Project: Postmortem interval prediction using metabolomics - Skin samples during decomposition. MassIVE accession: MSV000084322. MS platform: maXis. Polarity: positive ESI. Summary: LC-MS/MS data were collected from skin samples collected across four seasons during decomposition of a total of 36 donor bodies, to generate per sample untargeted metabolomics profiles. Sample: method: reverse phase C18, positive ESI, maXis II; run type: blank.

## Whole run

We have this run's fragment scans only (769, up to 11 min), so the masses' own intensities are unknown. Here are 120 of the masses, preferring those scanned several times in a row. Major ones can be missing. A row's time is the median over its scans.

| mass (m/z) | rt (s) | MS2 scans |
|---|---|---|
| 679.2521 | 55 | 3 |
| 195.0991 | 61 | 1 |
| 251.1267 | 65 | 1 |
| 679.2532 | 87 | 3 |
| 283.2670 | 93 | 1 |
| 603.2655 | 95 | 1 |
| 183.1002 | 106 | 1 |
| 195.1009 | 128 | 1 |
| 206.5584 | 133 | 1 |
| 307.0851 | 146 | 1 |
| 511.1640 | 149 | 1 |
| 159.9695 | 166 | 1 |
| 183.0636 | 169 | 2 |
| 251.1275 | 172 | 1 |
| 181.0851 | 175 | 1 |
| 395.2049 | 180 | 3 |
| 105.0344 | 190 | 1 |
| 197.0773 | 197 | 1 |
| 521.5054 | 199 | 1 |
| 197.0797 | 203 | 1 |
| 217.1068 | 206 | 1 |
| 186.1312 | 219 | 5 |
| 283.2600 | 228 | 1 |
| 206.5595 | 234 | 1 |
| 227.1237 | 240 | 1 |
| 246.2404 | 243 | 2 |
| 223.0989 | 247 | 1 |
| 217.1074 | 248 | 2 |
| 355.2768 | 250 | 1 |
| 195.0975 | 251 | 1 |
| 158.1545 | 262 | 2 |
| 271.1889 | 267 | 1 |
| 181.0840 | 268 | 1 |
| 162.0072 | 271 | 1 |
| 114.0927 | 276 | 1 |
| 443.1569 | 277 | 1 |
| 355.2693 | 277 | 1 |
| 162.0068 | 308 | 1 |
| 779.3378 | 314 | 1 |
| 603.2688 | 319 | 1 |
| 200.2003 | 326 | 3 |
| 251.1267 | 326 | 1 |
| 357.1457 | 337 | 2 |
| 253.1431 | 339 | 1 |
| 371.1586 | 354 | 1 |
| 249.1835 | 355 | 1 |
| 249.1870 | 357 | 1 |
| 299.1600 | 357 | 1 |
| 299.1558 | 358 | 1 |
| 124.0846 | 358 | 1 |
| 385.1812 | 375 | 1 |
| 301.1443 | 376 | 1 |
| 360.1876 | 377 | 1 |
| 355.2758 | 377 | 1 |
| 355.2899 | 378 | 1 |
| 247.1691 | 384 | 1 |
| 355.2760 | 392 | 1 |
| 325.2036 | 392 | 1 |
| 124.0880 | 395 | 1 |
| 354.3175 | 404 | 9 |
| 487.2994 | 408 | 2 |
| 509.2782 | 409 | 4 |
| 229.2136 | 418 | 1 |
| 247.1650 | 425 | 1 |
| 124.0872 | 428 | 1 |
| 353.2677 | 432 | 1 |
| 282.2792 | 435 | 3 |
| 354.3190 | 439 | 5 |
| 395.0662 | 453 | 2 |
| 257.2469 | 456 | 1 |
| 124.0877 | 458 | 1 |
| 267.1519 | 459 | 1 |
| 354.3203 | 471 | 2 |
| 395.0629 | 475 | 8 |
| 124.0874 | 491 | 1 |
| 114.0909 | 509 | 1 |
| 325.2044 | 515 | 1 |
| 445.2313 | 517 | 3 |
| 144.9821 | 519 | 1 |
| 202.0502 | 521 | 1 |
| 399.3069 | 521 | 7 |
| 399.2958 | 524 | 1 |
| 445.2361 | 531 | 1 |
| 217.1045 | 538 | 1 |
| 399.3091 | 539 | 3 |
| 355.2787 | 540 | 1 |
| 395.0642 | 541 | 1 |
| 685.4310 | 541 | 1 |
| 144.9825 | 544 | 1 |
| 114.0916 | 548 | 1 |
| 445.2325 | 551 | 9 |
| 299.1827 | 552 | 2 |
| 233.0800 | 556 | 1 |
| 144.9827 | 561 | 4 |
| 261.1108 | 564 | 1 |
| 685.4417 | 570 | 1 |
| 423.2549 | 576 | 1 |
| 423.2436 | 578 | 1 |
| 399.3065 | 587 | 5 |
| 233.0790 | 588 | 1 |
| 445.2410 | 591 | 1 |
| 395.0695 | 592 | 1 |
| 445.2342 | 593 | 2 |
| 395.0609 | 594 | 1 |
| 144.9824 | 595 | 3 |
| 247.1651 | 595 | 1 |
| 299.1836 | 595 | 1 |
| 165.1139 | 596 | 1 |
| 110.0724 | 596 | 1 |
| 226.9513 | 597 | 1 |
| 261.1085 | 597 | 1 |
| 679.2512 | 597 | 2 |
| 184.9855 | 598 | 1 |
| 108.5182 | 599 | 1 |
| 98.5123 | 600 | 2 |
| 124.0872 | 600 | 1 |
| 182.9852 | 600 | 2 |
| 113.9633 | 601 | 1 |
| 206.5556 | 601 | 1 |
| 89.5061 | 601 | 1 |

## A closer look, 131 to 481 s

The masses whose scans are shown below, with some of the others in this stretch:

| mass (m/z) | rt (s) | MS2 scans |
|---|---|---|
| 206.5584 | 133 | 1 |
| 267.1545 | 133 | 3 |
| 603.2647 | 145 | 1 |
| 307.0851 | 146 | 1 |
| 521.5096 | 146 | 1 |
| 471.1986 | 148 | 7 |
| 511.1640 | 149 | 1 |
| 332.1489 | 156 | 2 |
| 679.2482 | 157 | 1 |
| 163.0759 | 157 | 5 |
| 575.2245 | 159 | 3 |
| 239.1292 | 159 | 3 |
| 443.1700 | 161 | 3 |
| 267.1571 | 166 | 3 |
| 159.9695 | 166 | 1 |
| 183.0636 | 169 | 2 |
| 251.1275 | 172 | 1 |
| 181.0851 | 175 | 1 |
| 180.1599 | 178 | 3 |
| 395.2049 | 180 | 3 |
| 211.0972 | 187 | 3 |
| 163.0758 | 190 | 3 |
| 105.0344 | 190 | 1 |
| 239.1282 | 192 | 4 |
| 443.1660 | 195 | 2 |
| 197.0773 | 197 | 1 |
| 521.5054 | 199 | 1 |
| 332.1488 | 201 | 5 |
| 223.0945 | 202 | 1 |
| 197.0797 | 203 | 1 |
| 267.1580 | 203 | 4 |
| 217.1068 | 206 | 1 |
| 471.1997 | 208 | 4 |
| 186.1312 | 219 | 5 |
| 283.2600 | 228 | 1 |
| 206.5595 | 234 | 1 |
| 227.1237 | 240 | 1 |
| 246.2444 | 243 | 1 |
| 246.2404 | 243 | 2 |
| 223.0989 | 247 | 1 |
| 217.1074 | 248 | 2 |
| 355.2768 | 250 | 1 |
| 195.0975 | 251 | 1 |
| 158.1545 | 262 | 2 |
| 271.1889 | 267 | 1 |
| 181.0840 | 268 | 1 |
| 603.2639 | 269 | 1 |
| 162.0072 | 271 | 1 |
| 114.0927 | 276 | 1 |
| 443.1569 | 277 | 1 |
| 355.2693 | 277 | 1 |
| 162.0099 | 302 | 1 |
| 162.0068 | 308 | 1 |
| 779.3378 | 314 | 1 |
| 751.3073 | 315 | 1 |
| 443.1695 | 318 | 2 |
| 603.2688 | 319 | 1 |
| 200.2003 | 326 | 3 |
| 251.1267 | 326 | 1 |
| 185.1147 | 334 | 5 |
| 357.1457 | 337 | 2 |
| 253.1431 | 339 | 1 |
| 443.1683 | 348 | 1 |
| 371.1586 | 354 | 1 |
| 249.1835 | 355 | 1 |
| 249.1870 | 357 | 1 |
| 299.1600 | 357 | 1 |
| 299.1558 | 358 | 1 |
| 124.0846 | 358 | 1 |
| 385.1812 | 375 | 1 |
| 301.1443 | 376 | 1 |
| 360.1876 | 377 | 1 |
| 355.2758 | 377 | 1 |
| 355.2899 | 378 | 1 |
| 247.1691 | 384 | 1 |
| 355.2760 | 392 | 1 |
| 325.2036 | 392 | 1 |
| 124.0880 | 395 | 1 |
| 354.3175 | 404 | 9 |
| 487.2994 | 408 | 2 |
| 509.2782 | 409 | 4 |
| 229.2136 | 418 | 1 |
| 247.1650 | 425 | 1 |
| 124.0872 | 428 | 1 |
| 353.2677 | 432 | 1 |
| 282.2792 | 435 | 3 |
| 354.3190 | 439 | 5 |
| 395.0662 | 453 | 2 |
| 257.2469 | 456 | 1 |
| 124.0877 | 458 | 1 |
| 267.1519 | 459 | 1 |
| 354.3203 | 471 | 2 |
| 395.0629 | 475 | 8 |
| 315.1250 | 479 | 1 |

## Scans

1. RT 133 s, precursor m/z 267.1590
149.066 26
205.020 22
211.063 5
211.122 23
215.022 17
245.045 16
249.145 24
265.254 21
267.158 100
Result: Tentative composition C15H23O4+. This scan alone may not settle the call.

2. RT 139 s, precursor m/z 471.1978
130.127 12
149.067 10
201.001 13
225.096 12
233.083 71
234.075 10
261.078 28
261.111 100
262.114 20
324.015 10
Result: Likely formula C24H32O8 ([M+Na]+, ion C24H32NaO8+). This scan alone may not settle the call. Confidence 0.77.
Peak assignments:
  m/z 225.096 C8H17O7+
  m/z 233.083 C13H13O4+
  m/z 261.078 C14H13O5+

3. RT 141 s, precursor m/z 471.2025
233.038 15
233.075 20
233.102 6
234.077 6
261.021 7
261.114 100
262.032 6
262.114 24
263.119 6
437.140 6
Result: Likely formula C24H32O8 ([M+Na]+, ion C24H32NaO8+). Confidence 0.78.
Peak assignments:
  m/z 261.114 C15H17O4+

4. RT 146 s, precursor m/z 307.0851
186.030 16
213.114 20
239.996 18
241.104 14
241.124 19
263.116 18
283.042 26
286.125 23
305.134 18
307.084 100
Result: Tentative composition C13H15N4O3S+. This scan alone may not settle the call.

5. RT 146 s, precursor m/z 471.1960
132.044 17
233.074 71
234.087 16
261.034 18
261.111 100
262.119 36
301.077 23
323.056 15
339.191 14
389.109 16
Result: Likely formula C24H32O8 ([M+Na]+, ion C24H32NaO8+). This scan alone may not settle the call. Confidence 0.77.
Peak assignments:
  m/z 261.034 C11H10NaO6+
  m/z 339.191 C20H28NaO3+

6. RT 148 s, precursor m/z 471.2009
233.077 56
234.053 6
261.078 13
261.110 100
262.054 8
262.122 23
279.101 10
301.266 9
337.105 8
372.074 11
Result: Likely formula C24H32O8 ([M+Na]+, ion C24H32NaO8+). This scan alone may not settle the call. Confidence 0.75.
Peak assignments:
  m/z 233.077 C11H14NaO4+
  m/z 261.078 C14H13O5+
  m/z 279.101 C16H16NaO3+
  m/z 337.105 C18H18NaO5+

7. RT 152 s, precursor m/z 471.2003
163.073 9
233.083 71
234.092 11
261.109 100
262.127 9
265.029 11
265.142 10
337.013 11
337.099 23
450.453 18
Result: Likely formula C24H32O8 ([M+Na]+, ion C24H32NaO8+). This scan alone may not settle the call. Confidence 0.74.
Peak assignments:
  m/z 163.073 C8H12NaO2+
  m/z 233.083 C13H13O4+
  m/z 261.109 C13H18NaO4+

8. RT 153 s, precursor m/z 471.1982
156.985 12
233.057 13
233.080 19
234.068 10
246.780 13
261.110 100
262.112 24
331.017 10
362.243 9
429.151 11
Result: Likely formula C24H32O8 ([M+Na]+, ion C24H32NaO8+). This scan alone may not settle the call. Confidence 0.74.
Peak assignments:
  m/z 233.057 C14H10NaO2+
  m/z 429.151 C21H26NaO8+ (loss of C3H6)

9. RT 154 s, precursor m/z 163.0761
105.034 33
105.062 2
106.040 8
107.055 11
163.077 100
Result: Likely formula C10H10O2 ([M+H]+, ion C10H11O2+). Confidence 0.81.
Peak assignments:
  m/z 105.034 C7H5O+ (loss of C3H6O)
  m/z 163.077 precursor
Structure candidates for C10H10O2 [M+H]+, most likely first:
  Benzoylacetone, CC(=O)CC(=O)c1ccccc1: 0.36
  Allyl benzoate, C=CCOC(=O)c1ccccc1: 0.07
  5-ethoxy-2-benzofuran, CCOc1ccc2cocc2c1: 0.04
  not listed: 0.53

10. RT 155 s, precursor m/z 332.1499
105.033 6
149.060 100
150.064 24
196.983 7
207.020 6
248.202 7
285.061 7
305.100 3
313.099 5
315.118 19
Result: Likely formula C18H18O5 ([M+NH4]+, ion C18H22NO5+). This scan alone may not settle the call. Confidence 0.71.
Peak assignments:
  m/z 105.033 C7H5O+
  m/z 149.060 C9H9O2+
Structure candidates for C18H18O5 [M+NH4]+, most likely first:
  Diethylene glycol dibenzoate, O=C(OCCOCCOC(=O)c1ccccc1)c1ccccc1: 0.32
  not listed: 0.68

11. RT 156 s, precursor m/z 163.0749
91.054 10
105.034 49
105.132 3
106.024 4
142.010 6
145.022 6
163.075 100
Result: Likely formula C10H10O2 ([M+H]+, ion C10H11O2+). Confidence 0.80.
Peak assignments:
  m/z 91.054 C7H7+ (loss of C3H4O2)
  m/z 105.034 C7H5O+ (loss of C3H6O)
  m/z 163.075 precursor
Structure candidates for C10H10O2 [M+H]+, most likely first:
  Benzoylacetone, CC(=O)CC(=O)c1ccccc1: 0.18
  Allyl benzoate, C=CCOC(=O)c1ccccc1: 0.14
  6-(furan-2-yl)hex-5-yn-2-one, CC(=O)CCC#Cc1ccco1: 0.13
  3-methyl-2,4-benzodioxepine, CC1OC=c2ccccc2=CO1: 0.12
  1-(7-methoxycyclohepta-1,3,4,6-tetraen-1-yl)ethanone, COC1=CC=C=CC=C1C(C)=O: 0.06
  not listed: 0.37

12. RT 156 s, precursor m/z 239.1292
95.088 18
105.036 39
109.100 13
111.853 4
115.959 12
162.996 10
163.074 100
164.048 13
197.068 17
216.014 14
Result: Likely formula C13H18O4 ([M+H]+, ion C13H19O4+). This scan alone may not settle the call. Confidence 0.88.
Peak assignments:
  m/z 109.100 C8H13+
  m/z 163.074 C10H11O2+ (loss of C3H8O2)

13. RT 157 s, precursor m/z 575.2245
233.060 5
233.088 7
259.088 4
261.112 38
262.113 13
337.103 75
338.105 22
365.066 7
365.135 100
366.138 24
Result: Likely formula C31H36O9 ([M+Na]+, ion C31H36NaO9+). Confidence 0.78.
Peak assignments:
  m/z 233.060 C16H9O2+
  m/z 337.103 C18H18NaO5+

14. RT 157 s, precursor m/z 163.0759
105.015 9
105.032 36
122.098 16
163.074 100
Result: Tentative composition C10H11O2+.

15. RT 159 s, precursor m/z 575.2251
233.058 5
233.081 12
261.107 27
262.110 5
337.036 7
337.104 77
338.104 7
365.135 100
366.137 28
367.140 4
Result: Likely formula C31H36O9 ([M+Na]+, ion C31H36NaO9+). Confidence 0.78.

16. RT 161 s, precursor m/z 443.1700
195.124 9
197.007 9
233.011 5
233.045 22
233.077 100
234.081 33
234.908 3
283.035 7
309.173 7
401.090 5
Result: Tentative composition C22H28NaO8+. This scan alone may not settle the call. Confidence 0.66.
Peak assignments:
  m/z 195.124 C8H19O5+
  m/z 233.077 C11H14NaO4+
  m/z 309.173 C17H25O5+

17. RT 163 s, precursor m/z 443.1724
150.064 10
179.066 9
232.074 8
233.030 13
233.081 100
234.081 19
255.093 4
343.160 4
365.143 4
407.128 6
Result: Candidate ion formulas, none certain: C22H27N4O4S+, score 0.21. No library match.

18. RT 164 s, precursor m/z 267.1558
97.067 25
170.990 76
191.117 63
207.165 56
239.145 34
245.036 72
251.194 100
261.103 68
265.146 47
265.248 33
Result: The ion is C13H24NaO4+. This scan alone may not settle the call. Much of the strong signal is not assigned to this ion.

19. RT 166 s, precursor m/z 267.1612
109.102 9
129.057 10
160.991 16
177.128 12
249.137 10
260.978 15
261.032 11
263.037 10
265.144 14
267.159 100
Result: Tentative composition C15H23O4+. This scan alone may not settle the call.

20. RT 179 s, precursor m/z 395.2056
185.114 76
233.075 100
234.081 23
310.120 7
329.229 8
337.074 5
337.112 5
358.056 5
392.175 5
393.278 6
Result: Tentative composition C19H32NaO7+. Another ion of the same compound would help confirm this. Much of the strong signal is not assigned to this ion.

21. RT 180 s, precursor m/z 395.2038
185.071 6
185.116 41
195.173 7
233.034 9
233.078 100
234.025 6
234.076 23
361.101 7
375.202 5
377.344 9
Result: Likely formula C19H32O7 ([M+Na]+, ion C19H32NaO7+). Another ion of the same compound would help confirm this. Confidence 0.71.
Peak assignments:
  m/z 233.078 C11H14NaO4+

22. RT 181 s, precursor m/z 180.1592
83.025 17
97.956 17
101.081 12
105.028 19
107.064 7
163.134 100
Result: Tentative composition C8H22NO3+. Confidence 0.80.
Peak assignments:
  m/z 163.134 C8H19O3+ (loss of NH3)

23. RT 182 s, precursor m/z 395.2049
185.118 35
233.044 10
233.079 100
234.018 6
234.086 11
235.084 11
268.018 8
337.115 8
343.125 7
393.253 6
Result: Likely formula C19H32O7 ([M+Na]+, ion C19H32NaO7+). Another ion of the same compound would help confirm this. Confidence 0.75.
Peak assignments:
  m/z 185.118 C10H17O3+
  m/z 233.079 C11H14NaO4+

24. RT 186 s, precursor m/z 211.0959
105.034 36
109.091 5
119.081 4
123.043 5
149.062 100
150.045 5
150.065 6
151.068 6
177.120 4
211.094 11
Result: The ion is C11H15O4+. This scan alone may not settle the call. Much of the strong signal is not assigned to this ion.

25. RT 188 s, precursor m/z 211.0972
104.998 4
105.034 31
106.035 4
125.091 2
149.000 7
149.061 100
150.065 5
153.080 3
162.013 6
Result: Likely 2-(2-Hydroxyethoxy)ethyl benzoate, O=C(OCCOCCO)c1ccccc1 (C11H14O4, [M+H]+). Confidence 0.75. Class: Benzene and substituted derivatives.
Peak assignments:
  m/z 105.034 C7H5O+ benzoyl
  m/z 149.061 C9H9O2+ (*CCOC(=O)c1ccccc1)
Structure candidates for C11H14O4 [M+H]+, most likely first:
  2-(2-Hydroxyethoxy)ethyl benzoate, O=C(OCCOCCO)c1ccccc1: 0.75
  not listed: 0.25

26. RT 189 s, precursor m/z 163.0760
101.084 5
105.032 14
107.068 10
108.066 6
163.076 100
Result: Tentative composition C10H11O2+.

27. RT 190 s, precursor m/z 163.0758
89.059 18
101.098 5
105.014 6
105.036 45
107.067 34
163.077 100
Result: Fragments with one fitting formula: 101.098 C6H13O+. No formula scored well. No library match.

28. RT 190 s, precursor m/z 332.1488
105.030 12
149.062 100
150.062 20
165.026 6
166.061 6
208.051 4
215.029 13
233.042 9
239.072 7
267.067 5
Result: Tentative composition C18H22NO5+. This scan alone may not settle the call. Much of the strong signal is not assigned to this ion.

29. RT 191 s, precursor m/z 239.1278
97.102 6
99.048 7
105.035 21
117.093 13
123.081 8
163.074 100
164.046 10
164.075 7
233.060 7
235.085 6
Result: The ion is C13H19O4+. This scan alone may not settle the call. Much of the strong signal is not assigned to this ion.

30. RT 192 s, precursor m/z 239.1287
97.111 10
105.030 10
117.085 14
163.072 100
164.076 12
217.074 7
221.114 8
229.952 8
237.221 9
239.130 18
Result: The ion is C13H19O4+. This scan alone may not settle the call. Much of the strong signal is not assigned to this ion.

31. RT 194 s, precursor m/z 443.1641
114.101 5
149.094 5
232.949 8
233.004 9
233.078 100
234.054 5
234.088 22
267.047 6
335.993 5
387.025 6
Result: Tentative composition C22H28NaO8+. This scan alone may not settle the call. Confidence 0.66.
Peak assignments:
  m/z 149.094 C8H14NaO+
  m/z 233.004 C9H6NaO6+
  m/z 233.078 C11H14NaO4+

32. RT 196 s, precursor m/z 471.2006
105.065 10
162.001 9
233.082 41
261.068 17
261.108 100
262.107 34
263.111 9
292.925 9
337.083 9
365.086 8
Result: Likely formula C24H32O8 ([M+Na]+, ion C24H32NaO8+). Confidence 0.78.
Peak assignments:
  m/z 233.082 C13H13O4+
  m/z 261.108 C13H18NaO4+

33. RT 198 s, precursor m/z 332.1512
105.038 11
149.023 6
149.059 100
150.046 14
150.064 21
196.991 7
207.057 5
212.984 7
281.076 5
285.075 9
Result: The ion is C18H22NO5+. This scan alone may not settle the call. Confidence 0.91.
Peak assignments:
  m/z 149.023 C8H5O3+
  m/z 149.059 C9H9O2+

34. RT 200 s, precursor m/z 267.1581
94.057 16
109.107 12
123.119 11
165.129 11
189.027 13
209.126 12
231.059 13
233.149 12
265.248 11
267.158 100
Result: Tentative composition C15H23O4+. This scan alone may not settle the call.

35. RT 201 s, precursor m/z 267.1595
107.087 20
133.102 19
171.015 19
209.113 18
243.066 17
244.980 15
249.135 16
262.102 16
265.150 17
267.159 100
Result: Tentative composition C15H23O4+. This scan alone may not settle the call.

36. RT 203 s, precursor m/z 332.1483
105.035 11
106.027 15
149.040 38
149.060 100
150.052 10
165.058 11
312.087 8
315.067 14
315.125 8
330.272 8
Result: Likely Diethylene glycol dibenzoate, O=C(OCCOCCOC(=O)c1ccccc1)c1ccccc1 (C18H18O5, [M+NH4]+). Confidence 0.81.
Peak assignments:
  m/z 105.035 C7H5O+ benzoyl
  m/z 149.060 C9H9O2+ (*CCOC(=O)c1ccccc1)
  m/z 315.125 C18H19O5+ (loss of NH3)
Structure candidates for C18H18O5 [M+NH4]+, most likely first:
  Diethylene glycol dibenzoate, O=C(OCCOCCOC(=O)c1ccccc1)c1ccccc1: 0.81
  not listed: 0.19

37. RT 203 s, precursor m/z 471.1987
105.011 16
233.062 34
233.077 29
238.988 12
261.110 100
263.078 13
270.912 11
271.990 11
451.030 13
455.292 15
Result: Likely formula C24H32O8 ([M+Na]+, ion C24H32NaO8+). This scan alone may not settle the call. Confidence 0.77.
Peak assignments:
  m/z 233.077 C11H14NaO4+
  m/z 263.078 C10H15O8+

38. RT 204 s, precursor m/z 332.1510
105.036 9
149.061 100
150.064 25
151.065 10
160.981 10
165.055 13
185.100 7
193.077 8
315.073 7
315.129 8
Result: Tentative composition C18H22NO5+. This scan alone may not settle the call. Confidence 0.77.
Peak assignments:
  m/z 149.061 C9H9O2+
  m/z 165.055 C9H9O3+

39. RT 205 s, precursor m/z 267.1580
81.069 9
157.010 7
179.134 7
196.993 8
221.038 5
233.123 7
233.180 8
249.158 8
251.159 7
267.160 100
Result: Tentative composition C15H23O4+. This scan alone may not settle the call.

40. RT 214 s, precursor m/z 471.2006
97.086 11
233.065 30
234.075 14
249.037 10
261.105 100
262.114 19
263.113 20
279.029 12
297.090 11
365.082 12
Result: Tentative composition C24H32NaO8+. This scan alone may not settle the call. Much of the strong signal is not assigned to this ion.

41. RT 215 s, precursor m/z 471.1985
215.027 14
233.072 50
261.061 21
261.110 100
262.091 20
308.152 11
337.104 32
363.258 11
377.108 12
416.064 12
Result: Likely formula C24H32O8 ([M+Na]+, ion C24H32NaO8+). This scan alone may not settle the call. Confidence 0.77.
Peak assignments:
  m/z 261.061 C10H13O8+
  m/z 337.104 C18H18NaO5+

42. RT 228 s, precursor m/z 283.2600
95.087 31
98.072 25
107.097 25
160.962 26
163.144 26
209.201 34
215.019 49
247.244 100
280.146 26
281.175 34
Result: Tentative composition C18H35O2+. This scan alone may not settle the call. Much of the strong signal is not assigned to this ion.

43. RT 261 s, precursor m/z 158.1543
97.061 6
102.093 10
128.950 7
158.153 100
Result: Tentative composition C9H20NO+.

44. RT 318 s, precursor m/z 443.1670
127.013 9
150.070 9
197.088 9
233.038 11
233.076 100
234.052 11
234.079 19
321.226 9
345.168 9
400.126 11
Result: Tentative composition C22H28NaO8+. This scan alone may not settle the call. Confidence 0.86.
Peak assignments:
  m/z 233.076 C11H14NaO4+

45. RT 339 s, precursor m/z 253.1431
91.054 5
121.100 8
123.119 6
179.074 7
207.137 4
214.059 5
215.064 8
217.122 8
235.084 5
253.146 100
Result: Tentative composition C14H21O4+.

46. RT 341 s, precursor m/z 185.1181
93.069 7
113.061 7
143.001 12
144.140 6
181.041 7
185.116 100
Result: Tentative composition C10H17O3+. This scan alone may not settle the call.

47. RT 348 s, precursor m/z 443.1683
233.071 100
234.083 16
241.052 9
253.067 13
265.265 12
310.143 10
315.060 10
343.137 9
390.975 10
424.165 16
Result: The ion is C22H28NaO8+. This scan alone may not settle the call. Much of the strong signal is not assigned to this ion.

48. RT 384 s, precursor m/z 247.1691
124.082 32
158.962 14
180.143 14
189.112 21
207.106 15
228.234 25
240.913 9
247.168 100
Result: Tentative composition C16H23O2+. This scan alone may not settle the call.

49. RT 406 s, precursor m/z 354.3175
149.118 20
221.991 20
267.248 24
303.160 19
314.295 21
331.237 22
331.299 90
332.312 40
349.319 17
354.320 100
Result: No formula scored well. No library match.

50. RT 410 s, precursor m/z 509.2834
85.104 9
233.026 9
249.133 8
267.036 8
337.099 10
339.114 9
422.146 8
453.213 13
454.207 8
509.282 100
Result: Tentative composition C29H43NaO4P+. Another ion of the same compound would help confirm this.

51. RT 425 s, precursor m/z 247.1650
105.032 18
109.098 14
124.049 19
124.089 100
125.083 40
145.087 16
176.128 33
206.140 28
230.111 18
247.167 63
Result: Tentative composition C12H19N6+. This scan alone may not settle the call. Confidence 0.86.
Peak assignments:
  m/z 124.089 C6H10N3+
  m/z 125.083 C5H9N4+
  m/z 206.140 C10H16N5+ (loss of C2H3N)
  m/z 247.167 precursor

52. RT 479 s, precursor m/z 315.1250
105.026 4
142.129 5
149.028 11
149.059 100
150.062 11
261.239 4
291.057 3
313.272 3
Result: Likely Diethylene glycol dibenzoate, O=C(OCCOCCOC(=O)c1ccccc1)c1ccccc1 or a close isomer (C18H18O5, [M+H]+). Confidence 0.87.
Peak assignments:
  m/z 149.059 C9H9O2+
Structure candidates for C18H18O5 [M+H]+, most likely first:
  Diethylene glycol dibenzoate, O=C(OCCOCCOC(=O)c1ccccc1)c1ccccc1: 0.43
  not listed: 0.57

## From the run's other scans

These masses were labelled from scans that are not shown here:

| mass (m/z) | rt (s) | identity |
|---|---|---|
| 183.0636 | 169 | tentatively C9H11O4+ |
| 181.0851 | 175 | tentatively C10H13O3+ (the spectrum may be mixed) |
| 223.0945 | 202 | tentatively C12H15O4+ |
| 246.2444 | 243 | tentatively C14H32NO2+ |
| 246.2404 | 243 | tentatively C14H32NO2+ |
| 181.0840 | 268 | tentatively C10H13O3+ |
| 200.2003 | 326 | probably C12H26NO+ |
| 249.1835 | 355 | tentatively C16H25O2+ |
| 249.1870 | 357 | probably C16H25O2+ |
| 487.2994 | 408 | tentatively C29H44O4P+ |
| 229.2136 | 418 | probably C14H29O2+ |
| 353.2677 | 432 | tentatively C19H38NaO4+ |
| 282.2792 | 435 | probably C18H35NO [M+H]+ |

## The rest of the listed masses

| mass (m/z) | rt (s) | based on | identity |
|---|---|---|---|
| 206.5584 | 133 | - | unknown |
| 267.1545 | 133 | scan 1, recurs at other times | tentatively C15H23O4+ (perhaps background, or a peak's tail) |
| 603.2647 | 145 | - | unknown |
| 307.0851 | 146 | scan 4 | tentatively C13H15N4O3S+ |
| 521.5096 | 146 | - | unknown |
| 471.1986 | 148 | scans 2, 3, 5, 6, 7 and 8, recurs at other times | probably C24H32O8 [M+Na]+ (perhaps background, or a peak's tail) |
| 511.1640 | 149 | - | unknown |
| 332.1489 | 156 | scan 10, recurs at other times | probably C18H18O5 [M+NH4]+ (perhaps background, or a peak's tail) |
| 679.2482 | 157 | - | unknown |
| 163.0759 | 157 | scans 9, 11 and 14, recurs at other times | probably C10H10O2 [M+H]+ (perhaps background, or a peak's tail) |
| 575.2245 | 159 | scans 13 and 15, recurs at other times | probably C31H36O9 [M+Na]+ (perhaps background, or a peak's tail) |
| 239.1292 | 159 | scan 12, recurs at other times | probably C13H18O4 [M+H]+ (perhaps background, or a peak's tail) |
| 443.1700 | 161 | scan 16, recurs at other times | tentatively C22H28NaO8+ (perhaps background, or a peak's tail) |
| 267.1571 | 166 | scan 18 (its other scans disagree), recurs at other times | probably C13H24NaO4+ (the spectrum may be mixed) (perhaps background, or a peak's tail) |
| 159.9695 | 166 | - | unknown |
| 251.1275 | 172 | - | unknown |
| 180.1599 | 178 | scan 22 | tentatively C8H22NO3+ |
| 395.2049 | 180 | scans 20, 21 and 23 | probably C19H32O7 [M+Na]+ |
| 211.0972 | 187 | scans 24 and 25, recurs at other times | likely 2-(2-Hydroxyethoxy)ethyl benzoate, C11H14O4 [M+H]+, usually a lab contaminant (perhaps background, or a peak's tail) |
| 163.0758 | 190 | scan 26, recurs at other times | tentatively C10H11O2+ (perhaps background, or a peak's tail) |
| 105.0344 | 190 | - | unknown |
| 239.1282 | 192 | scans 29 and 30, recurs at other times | probably C13H19O4+ (the spectrum may be mixed) (perhaps background, or a peak's tail) |
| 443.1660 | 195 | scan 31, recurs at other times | tentatively C22H28NaO8+ (perhaps background, or a peak's tail) |
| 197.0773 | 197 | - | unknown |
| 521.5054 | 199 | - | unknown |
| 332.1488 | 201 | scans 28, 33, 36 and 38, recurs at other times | likely Diethylene glycol dibenzoate, C18H18O5 [M+NH4]+, usually a lab contaminant (perhaps background, or a peak's tail) |
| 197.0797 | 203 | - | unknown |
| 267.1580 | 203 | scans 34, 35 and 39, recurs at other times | tentatively C15H23O4+ (perhaps background, or a peak's tail) |
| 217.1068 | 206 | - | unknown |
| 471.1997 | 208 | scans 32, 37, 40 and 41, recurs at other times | probably C24H32O8 [M+Na]+ (perhaps background, or a peak's tail) |
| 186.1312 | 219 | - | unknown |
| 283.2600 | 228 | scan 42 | tentatively C18H35O2+ (the spectrum may be mixed) |
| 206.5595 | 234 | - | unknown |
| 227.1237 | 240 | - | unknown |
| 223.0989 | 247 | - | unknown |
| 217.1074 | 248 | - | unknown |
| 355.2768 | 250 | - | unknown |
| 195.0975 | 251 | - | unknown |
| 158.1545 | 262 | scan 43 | tentatively C9H20NO+ |
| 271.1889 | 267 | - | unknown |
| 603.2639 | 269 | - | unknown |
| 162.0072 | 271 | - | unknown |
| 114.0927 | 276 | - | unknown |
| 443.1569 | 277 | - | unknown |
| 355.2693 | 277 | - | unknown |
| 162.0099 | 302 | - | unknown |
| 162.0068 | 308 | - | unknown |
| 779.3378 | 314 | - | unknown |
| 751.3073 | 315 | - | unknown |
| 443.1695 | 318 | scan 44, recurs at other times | tentatively C22H28NaO8+ (perhaps background, or a peak's tail) |
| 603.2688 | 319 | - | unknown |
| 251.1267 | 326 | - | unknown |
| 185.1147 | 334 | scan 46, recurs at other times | tentatively C10H17O3+ (perhaps background, or a peak's tail) |
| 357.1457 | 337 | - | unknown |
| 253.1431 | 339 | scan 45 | tentatively C14H21O4+ |
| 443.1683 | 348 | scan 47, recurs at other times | probably C22H28NaO8+ (the spectrum may be mixed) (perhaps background, or a peak's tail) |
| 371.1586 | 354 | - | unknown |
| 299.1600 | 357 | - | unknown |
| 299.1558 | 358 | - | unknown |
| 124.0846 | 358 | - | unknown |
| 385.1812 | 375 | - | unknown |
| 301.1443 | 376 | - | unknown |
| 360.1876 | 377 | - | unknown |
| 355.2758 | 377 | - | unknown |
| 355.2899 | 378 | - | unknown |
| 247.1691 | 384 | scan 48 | tentatively C16H23O2+ |
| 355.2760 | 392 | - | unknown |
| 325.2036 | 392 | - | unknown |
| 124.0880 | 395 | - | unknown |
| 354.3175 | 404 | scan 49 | unknown |
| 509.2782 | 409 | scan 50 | tentatively C29H43NaO4P+ |
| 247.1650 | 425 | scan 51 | tentatively C12H19N6+ |
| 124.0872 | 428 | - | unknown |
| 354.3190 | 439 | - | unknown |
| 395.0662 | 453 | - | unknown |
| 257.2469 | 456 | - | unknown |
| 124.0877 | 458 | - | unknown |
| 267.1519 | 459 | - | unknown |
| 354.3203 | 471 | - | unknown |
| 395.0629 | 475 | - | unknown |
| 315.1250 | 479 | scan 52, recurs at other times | likely Diethylene glycol dibenzoate or an isomer, C18H18O5 [M+H]+, usually a lab contaminant (perhaps background, or a peak's tail) |